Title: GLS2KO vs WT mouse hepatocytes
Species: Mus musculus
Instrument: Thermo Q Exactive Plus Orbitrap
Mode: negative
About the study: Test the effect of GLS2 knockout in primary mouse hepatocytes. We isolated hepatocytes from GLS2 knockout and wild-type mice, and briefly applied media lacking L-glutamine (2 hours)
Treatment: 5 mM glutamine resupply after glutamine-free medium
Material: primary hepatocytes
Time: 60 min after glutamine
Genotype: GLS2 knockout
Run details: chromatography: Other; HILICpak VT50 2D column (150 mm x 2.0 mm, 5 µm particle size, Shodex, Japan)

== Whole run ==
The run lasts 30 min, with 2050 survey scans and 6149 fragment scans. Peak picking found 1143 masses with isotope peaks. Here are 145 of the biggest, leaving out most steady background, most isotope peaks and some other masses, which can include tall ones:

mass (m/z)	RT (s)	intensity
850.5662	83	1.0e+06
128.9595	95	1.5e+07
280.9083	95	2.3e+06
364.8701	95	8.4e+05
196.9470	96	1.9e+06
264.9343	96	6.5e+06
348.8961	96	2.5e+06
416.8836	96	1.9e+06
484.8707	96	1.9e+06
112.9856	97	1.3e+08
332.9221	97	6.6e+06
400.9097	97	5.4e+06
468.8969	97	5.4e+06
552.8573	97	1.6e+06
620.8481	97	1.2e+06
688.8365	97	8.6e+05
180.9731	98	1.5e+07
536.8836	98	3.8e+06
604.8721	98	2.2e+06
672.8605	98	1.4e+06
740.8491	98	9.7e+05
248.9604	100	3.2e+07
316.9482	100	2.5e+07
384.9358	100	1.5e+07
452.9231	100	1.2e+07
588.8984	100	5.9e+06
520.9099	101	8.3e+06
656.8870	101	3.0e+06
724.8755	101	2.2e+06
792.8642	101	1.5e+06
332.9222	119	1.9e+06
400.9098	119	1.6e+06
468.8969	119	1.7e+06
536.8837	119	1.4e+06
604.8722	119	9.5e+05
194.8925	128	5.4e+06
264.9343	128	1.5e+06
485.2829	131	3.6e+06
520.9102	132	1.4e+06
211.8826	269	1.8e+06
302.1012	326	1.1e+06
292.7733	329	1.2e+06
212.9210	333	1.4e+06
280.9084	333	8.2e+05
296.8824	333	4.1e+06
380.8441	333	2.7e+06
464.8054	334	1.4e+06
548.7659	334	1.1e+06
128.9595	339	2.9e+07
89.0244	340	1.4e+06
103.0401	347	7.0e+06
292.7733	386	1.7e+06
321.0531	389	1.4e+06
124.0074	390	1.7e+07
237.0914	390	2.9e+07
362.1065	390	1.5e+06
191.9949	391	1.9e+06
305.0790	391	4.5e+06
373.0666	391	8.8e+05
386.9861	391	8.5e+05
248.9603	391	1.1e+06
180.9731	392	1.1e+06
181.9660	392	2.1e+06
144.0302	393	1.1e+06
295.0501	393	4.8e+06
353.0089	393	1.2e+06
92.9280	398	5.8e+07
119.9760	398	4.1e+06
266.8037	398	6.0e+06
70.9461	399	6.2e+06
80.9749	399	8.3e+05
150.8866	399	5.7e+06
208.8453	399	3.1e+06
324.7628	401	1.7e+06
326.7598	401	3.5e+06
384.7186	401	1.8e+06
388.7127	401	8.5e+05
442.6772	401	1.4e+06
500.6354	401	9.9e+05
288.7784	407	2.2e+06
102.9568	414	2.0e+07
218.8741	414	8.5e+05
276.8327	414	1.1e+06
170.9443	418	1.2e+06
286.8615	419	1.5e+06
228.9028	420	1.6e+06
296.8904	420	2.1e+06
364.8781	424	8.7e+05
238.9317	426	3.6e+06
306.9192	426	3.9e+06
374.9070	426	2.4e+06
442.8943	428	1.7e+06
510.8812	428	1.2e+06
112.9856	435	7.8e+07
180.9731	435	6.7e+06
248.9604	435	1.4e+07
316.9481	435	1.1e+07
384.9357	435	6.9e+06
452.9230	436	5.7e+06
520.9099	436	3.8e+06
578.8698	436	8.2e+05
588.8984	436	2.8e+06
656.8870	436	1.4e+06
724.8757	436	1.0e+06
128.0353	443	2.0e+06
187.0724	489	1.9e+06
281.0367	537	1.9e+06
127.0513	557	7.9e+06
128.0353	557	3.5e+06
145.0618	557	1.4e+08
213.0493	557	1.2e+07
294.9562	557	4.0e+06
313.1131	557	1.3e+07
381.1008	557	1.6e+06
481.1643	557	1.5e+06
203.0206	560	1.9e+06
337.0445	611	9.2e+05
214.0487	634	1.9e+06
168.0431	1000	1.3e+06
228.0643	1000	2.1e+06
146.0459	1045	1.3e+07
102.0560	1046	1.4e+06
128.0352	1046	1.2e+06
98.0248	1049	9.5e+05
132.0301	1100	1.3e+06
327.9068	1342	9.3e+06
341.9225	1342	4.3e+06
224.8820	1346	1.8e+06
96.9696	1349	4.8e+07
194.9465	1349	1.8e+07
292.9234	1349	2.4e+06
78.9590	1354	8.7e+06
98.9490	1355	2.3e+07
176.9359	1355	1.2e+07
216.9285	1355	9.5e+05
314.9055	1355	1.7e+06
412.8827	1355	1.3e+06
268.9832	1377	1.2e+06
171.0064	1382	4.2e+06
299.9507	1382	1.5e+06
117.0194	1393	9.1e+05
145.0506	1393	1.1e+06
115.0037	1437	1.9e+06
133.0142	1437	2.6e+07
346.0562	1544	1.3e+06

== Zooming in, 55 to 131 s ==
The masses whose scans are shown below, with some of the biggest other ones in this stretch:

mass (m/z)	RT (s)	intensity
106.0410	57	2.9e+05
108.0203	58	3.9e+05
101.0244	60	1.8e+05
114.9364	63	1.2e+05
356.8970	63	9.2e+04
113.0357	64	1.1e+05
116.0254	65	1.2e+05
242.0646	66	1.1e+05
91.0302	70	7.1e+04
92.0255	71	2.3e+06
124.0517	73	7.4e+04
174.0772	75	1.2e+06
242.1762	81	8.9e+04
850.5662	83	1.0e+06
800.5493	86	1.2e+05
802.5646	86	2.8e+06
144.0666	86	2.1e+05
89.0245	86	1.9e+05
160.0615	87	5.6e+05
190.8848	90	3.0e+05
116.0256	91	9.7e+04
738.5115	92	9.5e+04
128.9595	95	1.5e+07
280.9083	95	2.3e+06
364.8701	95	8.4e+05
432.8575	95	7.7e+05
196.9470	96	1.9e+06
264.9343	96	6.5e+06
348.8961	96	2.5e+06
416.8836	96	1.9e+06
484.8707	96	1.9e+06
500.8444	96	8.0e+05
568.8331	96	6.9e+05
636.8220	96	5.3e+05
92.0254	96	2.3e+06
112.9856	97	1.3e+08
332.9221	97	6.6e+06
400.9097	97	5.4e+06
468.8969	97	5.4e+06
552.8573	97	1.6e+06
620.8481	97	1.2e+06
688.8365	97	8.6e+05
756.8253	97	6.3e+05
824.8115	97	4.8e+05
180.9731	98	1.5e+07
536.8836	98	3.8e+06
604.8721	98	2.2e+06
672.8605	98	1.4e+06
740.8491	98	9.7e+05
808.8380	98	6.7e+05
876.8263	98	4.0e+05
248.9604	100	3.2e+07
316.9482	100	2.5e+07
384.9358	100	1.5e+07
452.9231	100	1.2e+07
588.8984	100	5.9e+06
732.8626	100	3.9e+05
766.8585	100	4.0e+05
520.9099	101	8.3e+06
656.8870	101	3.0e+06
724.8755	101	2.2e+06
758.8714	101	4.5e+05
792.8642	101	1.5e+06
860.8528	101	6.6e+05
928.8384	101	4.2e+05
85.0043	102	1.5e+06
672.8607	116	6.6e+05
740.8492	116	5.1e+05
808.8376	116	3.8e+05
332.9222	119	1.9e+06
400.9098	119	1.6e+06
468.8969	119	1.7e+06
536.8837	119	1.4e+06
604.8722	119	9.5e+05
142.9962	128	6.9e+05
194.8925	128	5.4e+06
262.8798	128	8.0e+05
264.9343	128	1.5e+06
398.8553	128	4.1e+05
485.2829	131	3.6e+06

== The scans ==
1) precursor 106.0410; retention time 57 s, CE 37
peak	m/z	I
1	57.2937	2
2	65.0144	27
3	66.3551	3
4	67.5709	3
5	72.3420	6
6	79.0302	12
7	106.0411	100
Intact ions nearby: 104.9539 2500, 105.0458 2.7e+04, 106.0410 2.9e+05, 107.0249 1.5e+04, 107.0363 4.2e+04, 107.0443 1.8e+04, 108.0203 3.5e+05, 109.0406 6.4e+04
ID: C5H4N3-; most likely C5H5N3 as [M-H]-. No structure assigned. Confidence 0.99.

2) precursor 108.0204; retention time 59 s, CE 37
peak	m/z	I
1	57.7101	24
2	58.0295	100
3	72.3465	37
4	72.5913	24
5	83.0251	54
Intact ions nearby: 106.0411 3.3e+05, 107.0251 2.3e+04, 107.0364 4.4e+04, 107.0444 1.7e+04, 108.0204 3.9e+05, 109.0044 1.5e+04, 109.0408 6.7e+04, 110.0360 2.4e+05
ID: The ion is C4H2N3O-. A better scan would help confirm this. Much of the strong signal is not assigned to this ion.

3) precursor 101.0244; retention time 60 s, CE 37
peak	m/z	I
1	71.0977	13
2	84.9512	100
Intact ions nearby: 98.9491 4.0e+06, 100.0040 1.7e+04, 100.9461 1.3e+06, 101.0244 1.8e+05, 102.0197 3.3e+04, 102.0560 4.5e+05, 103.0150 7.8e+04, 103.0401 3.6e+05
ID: Best ion formula, uncertain: C4H5O3-. The spectrum may be mixed.

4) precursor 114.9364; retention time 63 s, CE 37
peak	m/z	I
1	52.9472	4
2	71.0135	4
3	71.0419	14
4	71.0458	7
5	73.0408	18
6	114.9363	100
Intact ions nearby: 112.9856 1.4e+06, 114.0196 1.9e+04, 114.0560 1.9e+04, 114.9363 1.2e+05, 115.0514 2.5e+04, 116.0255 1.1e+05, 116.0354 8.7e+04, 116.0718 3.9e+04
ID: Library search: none. Formula: undetermined.

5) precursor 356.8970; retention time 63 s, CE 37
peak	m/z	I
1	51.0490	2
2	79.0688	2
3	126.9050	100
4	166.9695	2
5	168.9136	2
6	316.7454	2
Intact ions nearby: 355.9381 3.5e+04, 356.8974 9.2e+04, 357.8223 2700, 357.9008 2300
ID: Reads as inorganic or metal-containing ion. Confidence 0.65.

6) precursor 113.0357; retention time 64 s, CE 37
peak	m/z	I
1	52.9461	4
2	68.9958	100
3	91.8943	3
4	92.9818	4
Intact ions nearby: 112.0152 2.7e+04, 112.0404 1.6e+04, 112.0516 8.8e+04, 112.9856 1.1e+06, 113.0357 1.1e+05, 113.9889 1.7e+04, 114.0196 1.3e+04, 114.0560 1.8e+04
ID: Best ion formula, uncertain: C4H5N2O2-. Much of the strong signal is not assigned to this ion. The spectrum may be mixed.

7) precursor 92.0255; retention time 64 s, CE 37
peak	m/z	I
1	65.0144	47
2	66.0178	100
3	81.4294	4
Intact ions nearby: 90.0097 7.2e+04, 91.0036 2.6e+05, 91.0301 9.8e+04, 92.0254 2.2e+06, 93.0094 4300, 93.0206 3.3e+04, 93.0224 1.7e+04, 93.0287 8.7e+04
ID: C4H2N3-; most likely C4H3N3 as [M-H]-. No structure assigned. Much of the strong signal is not assigned to this ion.

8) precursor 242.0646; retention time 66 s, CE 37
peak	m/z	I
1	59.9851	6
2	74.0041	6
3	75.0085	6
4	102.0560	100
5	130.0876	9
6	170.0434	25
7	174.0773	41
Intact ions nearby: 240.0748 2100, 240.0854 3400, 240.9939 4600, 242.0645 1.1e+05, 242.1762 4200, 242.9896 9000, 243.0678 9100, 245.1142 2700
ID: C8H13NNaO6-; most likely C7H13NO4 as [M-H+HCOONa]-. No structure assigned. Confidence 0.89. Likely class: Carboxylic acids and derivatives. This ion alone may not settle the call.

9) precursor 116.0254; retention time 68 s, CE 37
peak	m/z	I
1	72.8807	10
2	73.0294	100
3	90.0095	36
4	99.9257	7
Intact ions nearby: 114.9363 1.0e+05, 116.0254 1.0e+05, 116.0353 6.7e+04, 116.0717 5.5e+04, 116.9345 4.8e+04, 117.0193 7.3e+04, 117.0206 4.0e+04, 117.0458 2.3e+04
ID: The ion is C6H2N3-. A better scan would help confirm this. Much of the strong signal is not assigned to this ion. The spectrum may be mixed.

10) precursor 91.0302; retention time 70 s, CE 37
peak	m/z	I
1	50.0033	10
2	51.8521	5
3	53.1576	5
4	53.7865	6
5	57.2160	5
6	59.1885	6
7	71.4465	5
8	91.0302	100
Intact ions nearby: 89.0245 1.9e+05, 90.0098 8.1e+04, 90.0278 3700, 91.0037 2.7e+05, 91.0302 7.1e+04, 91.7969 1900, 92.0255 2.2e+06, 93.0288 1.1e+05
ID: The ion is C5H3N2-. This ion alone may not settle the call. The spectrum may be mixed.

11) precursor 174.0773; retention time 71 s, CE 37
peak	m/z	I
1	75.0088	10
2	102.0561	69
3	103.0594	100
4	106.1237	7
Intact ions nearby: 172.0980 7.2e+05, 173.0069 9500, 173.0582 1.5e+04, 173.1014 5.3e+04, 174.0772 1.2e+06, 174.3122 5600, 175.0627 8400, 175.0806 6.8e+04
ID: C7H12NO4-; most likely C7H13NO4 as [M-H]-. No structure assigned. Much of the strong signal is not assigned to this ion.

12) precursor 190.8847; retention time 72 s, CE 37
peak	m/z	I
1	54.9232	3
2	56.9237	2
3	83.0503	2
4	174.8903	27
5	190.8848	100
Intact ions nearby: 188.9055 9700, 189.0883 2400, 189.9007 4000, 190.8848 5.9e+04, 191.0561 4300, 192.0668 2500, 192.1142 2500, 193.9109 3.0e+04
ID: Reads as inorganic or metal-containing ion. Confidence 0.65.

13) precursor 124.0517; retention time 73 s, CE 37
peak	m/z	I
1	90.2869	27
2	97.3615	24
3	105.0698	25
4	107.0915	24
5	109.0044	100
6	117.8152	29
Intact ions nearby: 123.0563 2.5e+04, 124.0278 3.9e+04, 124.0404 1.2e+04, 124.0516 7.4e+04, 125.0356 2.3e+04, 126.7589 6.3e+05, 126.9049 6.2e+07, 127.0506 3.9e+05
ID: Best ion formula, uncertain: C5H6N3O-. Much of the strong signal is not assigned to this ion.

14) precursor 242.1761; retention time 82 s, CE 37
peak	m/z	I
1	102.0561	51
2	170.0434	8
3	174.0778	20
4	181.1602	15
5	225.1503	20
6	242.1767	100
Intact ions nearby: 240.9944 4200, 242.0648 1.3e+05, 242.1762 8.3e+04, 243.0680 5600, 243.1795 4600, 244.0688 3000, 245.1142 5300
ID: C13H24NO3-; most likely C13H25NO3 as [M-H]-. No structure assigned. Confidence 0.96.
Candidates for C13H25NO3 [M-H]-, with the chance of each:
2-amino-4-oxotridecanoic acid, CCCCCCCCCC(=O)CC(N)C(=O)O: 0.09
C9:0 GABA, CCCCCCCCC(=O)NCCCC(=O)O (in silico): 0.05
none of these: 0.86

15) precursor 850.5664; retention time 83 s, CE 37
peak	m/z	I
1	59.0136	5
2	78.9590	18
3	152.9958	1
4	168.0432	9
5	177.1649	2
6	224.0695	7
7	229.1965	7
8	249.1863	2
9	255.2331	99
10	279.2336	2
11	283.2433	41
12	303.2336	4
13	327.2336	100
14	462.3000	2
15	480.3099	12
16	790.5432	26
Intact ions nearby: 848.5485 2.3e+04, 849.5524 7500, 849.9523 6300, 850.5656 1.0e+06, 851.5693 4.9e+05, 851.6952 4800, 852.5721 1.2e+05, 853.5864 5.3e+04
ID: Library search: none. Formula: undetermined. Neutral losses: C2H4O2 to 790.5432.

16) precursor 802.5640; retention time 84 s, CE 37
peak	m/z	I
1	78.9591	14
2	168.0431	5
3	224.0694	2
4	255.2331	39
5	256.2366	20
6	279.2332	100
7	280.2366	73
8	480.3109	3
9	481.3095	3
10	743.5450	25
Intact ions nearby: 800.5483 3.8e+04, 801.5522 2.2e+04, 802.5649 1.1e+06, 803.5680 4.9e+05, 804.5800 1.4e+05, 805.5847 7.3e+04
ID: A weak lead: PC 34:2, C42H80NO8P, [M+HCOO]-. Confidence 0.56.

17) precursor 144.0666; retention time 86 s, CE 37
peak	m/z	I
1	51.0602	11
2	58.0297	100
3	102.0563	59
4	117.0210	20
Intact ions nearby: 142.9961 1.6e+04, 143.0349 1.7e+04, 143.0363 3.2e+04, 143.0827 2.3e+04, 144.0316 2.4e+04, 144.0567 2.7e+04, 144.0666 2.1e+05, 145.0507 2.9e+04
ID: C6H10NO3-; most likely C6H11NO3 as [M-H]-. No structure assigned. Confidence 1.00. Likely class: Carboxylic acids and derivatives.
Candidates for C6H11NO3 [M-H]-, with the chance of each:
4-acetamidobutanoate, CC(=O)NCCCC(=O)O: 0.31
3-acetamidobutanoic acid, CC(=O)NC(C)CC(=O)O: 0.12
2-acetamidobutanoic acid, CCC(NC(C)=O)C(=O)O: 0.06
none of these: 0.51

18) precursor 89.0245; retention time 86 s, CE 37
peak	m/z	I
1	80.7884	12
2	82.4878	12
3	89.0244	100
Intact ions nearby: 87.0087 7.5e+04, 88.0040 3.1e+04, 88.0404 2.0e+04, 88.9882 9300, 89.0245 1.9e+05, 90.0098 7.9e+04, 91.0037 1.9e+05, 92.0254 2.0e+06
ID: Best ion formula, uncertain: C3H5O3-. Possibly formed in the source.

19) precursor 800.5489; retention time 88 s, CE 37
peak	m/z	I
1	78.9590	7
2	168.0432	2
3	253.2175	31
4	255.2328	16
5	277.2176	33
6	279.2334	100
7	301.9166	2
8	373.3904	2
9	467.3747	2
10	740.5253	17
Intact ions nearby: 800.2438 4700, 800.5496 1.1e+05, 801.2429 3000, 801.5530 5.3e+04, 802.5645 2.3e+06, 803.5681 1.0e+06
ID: C43H79NO10P-; most likely C42H78NO8P as [M+HCOO]-. No structure assigned. Confidence 0.97. Likely class: Glycerophospholipids.

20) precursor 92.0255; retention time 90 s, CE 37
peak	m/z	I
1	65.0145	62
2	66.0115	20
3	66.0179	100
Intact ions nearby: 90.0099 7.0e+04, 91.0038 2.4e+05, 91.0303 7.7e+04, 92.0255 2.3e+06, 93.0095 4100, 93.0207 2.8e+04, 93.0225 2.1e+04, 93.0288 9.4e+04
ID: C4H2N3-; most likely C4H3N3 as [M-H]-. No structure assigned. Much of the strong signal is not assigned to this ion.

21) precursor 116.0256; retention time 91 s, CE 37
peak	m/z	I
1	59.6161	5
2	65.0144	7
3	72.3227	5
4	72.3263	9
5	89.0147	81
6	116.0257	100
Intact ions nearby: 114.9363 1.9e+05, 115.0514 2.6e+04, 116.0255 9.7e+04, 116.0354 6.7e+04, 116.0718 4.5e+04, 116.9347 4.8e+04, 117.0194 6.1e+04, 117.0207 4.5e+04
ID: C6H2N3-; most likely C6H3N3 as [M-H]-. No structure assigned. Confidence 0.99. The spectrum may be mixed.
Candidates for C6H3N3 [M-H]-, with the chance of each:
prop-1-ene-1,1,3-tricarbonitrile, N#CCC=C(C#N)C#N: 0.06
1H-pyrrole-3,4-dicarbonitrile, N#Cc1c[nH]cc1C#N: 0.03
1H-pyrrole-2,3-dicarbonitrile, N#Cc1cc[nH]c1C#N: 0.03
none of these: 0.88

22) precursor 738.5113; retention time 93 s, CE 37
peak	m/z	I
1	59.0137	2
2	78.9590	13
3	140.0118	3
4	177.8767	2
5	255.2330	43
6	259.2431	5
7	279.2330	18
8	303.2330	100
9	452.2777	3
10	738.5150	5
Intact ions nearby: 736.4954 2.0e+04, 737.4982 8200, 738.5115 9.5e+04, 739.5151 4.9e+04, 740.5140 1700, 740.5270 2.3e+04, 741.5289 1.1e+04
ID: Lipid: PE 36:4 (C41H74NO8P, [M-H]-).

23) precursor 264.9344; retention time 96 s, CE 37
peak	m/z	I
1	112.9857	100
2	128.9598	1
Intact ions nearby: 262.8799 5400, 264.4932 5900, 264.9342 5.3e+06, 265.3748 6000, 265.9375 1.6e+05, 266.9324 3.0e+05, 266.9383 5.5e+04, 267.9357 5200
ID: Reads as salt cluster ion (C4H4O8Na2K-). Confidence 0.96.

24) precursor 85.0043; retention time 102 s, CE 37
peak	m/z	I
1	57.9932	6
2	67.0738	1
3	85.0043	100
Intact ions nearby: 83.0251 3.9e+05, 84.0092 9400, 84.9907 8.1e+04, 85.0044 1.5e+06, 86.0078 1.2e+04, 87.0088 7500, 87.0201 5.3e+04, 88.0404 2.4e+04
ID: C2HN2O2-; most likely C2H2N2O2 as [M-H]-. No structure assigned. Confidence 0.99.
Candidates for C2H2N2O2 [M-H]-, with the chance of each:
1-cyano-N-hydroxyformamide, N#CC(=O)NO: 0.06
1,2,4-oxadiazol-3-one, O=c1nco[nH]1: 0.05
1,2,5-oxadiazol-3-one, Oc1cnon1 (in silico): 0.03
none of these: 0.86

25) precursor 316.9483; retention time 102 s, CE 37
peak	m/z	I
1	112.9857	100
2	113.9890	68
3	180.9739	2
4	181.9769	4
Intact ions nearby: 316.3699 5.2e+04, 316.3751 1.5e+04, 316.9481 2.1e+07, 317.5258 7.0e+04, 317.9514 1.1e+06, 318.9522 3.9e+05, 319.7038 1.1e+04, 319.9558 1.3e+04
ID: Reads as inorganic or metal-containing ion. Confidence 0.80.

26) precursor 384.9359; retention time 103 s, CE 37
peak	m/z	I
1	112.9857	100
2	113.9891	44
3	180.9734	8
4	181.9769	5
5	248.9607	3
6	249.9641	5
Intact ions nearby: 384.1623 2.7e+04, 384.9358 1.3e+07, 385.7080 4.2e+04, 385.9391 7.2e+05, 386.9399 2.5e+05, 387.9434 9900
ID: Reads as salt cluster ion (C6O6F9Na2-). Confidence 0.96.

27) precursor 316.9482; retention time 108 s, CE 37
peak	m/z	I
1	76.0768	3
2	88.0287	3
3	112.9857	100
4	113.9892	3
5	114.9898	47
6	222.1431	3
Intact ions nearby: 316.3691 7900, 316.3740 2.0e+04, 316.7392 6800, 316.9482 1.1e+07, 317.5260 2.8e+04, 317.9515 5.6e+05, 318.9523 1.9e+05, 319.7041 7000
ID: Reads as inorganic or metal-containing ion. A better scan would help confirm this. Confidence 0.78.

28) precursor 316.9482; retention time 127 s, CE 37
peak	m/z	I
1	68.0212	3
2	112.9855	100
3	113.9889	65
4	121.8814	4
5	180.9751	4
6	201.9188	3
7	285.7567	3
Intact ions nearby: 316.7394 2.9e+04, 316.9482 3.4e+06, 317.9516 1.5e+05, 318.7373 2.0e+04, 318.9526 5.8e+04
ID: Reads as salt cluster ion (C5H5O10Na4-). Confidence 0.91.

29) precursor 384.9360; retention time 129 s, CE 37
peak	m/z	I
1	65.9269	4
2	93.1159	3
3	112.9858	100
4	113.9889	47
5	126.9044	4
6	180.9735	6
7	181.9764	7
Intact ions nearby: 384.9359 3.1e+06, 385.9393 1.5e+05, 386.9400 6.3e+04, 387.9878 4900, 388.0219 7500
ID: Reads as salt cluster ion (C6O6F9Na2-). Confidence 0.83.

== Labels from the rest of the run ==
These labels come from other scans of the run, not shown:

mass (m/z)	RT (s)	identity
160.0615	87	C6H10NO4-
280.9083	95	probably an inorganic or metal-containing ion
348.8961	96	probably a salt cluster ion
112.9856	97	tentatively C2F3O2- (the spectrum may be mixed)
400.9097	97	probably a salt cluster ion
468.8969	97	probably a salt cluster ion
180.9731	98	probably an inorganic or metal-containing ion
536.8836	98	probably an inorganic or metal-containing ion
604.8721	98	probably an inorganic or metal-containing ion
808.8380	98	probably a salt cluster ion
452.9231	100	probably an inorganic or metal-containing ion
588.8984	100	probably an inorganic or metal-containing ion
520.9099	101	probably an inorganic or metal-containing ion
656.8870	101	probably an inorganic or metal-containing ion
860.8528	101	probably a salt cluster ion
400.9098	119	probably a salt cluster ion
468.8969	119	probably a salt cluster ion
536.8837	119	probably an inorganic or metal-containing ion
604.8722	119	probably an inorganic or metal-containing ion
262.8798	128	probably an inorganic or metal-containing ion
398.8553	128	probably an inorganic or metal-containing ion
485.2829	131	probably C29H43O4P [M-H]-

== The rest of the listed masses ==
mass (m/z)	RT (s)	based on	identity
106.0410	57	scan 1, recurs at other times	probably C5H5N3 [M-H]- (perhaps background, or a peak's tail)
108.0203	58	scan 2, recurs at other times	probably C4H2N3O- (the spectrum may be mixed) (perhaps background, or a peak's tail)
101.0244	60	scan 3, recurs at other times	tentatively C4H5O3- (the spectrum may be mixed) (perhaps background, or a peak's tail)
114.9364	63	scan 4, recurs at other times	unknown (perhaps background, or a peak's tail)
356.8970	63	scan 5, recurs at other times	probably an inorganic or metal-containing ion (perhaps background, or a peak's tail)
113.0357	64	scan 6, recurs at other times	tentatively C4H5N2O2- (the spectrum may be mixed) (perhaps background, or a peak's tail)
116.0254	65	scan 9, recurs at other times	probably C6H2N3- (the spectrum may be mixed) (perhaps background, or a peak's tail)
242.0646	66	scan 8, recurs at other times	probably C7H13NO4 [M-H+HCOONa]- (perhaps background, or a peak's tail)
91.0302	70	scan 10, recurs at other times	probably C5H3N2- (the spectrum may be mixed) (perhaps background, or a peak's tail)
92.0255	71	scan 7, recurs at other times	probably C4H3N3 [M-H]- (the spectrum may be mixed) (perhaps background, or a peak's tail)
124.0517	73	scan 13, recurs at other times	tentatively C5H6N3O- (the spectrum may be mixed) (perhaps background, or a peak's tail)
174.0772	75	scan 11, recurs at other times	probably C7H13NO4 [M-H]- (the spectrum may be mixed) (perhaps background, or a peak's tail)
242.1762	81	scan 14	probably C13H25NO3 [M-H]-
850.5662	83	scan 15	unknown
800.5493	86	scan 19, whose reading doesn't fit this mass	unknown
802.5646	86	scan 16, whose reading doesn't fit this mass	unknown
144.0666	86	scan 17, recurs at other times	probably C6H11NO3 [M-H]- (perhaps background, or a peak's tail)
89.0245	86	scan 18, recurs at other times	tentatively C3H5O3- (perhaps background, or a peak's tail)
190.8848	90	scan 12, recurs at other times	probably an inorganic or metal-containing ion (perhaps background, or a peak's tail)
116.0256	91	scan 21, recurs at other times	probably C6H3N3 [M-H]- (the spectrum may be mixed) (perhaps background, or a peak's tail)
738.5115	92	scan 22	PE 36:4, C41H74NO8P [M-H]-
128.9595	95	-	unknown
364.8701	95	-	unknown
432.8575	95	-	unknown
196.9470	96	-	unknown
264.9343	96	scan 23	probably a salt cluster ion
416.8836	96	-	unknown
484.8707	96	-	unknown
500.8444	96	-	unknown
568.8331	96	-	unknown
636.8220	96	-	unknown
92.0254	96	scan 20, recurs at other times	probably C4H3N3 [M-H]- (the spectrum may be mixed) (perhaps background, or a peak's tail)
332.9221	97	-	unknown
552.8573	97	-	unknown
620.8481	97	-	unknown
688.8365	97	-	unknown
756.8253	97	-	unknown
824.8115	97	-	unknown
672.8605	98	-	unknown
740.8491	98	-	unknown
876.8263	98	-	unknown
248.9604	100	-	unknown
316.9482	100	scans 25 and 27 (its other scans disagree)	probably an inorganic or metal-containing ion
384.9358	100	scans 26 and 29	probably a salt cluster ion
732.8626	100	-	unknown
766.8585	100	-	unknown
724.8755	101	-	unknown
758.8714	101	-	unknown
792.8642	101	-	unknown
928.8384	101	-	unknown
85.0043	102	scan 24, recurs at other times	probably C2H2N2O2 [M-H]- (perhaps background, or a peak's tail)
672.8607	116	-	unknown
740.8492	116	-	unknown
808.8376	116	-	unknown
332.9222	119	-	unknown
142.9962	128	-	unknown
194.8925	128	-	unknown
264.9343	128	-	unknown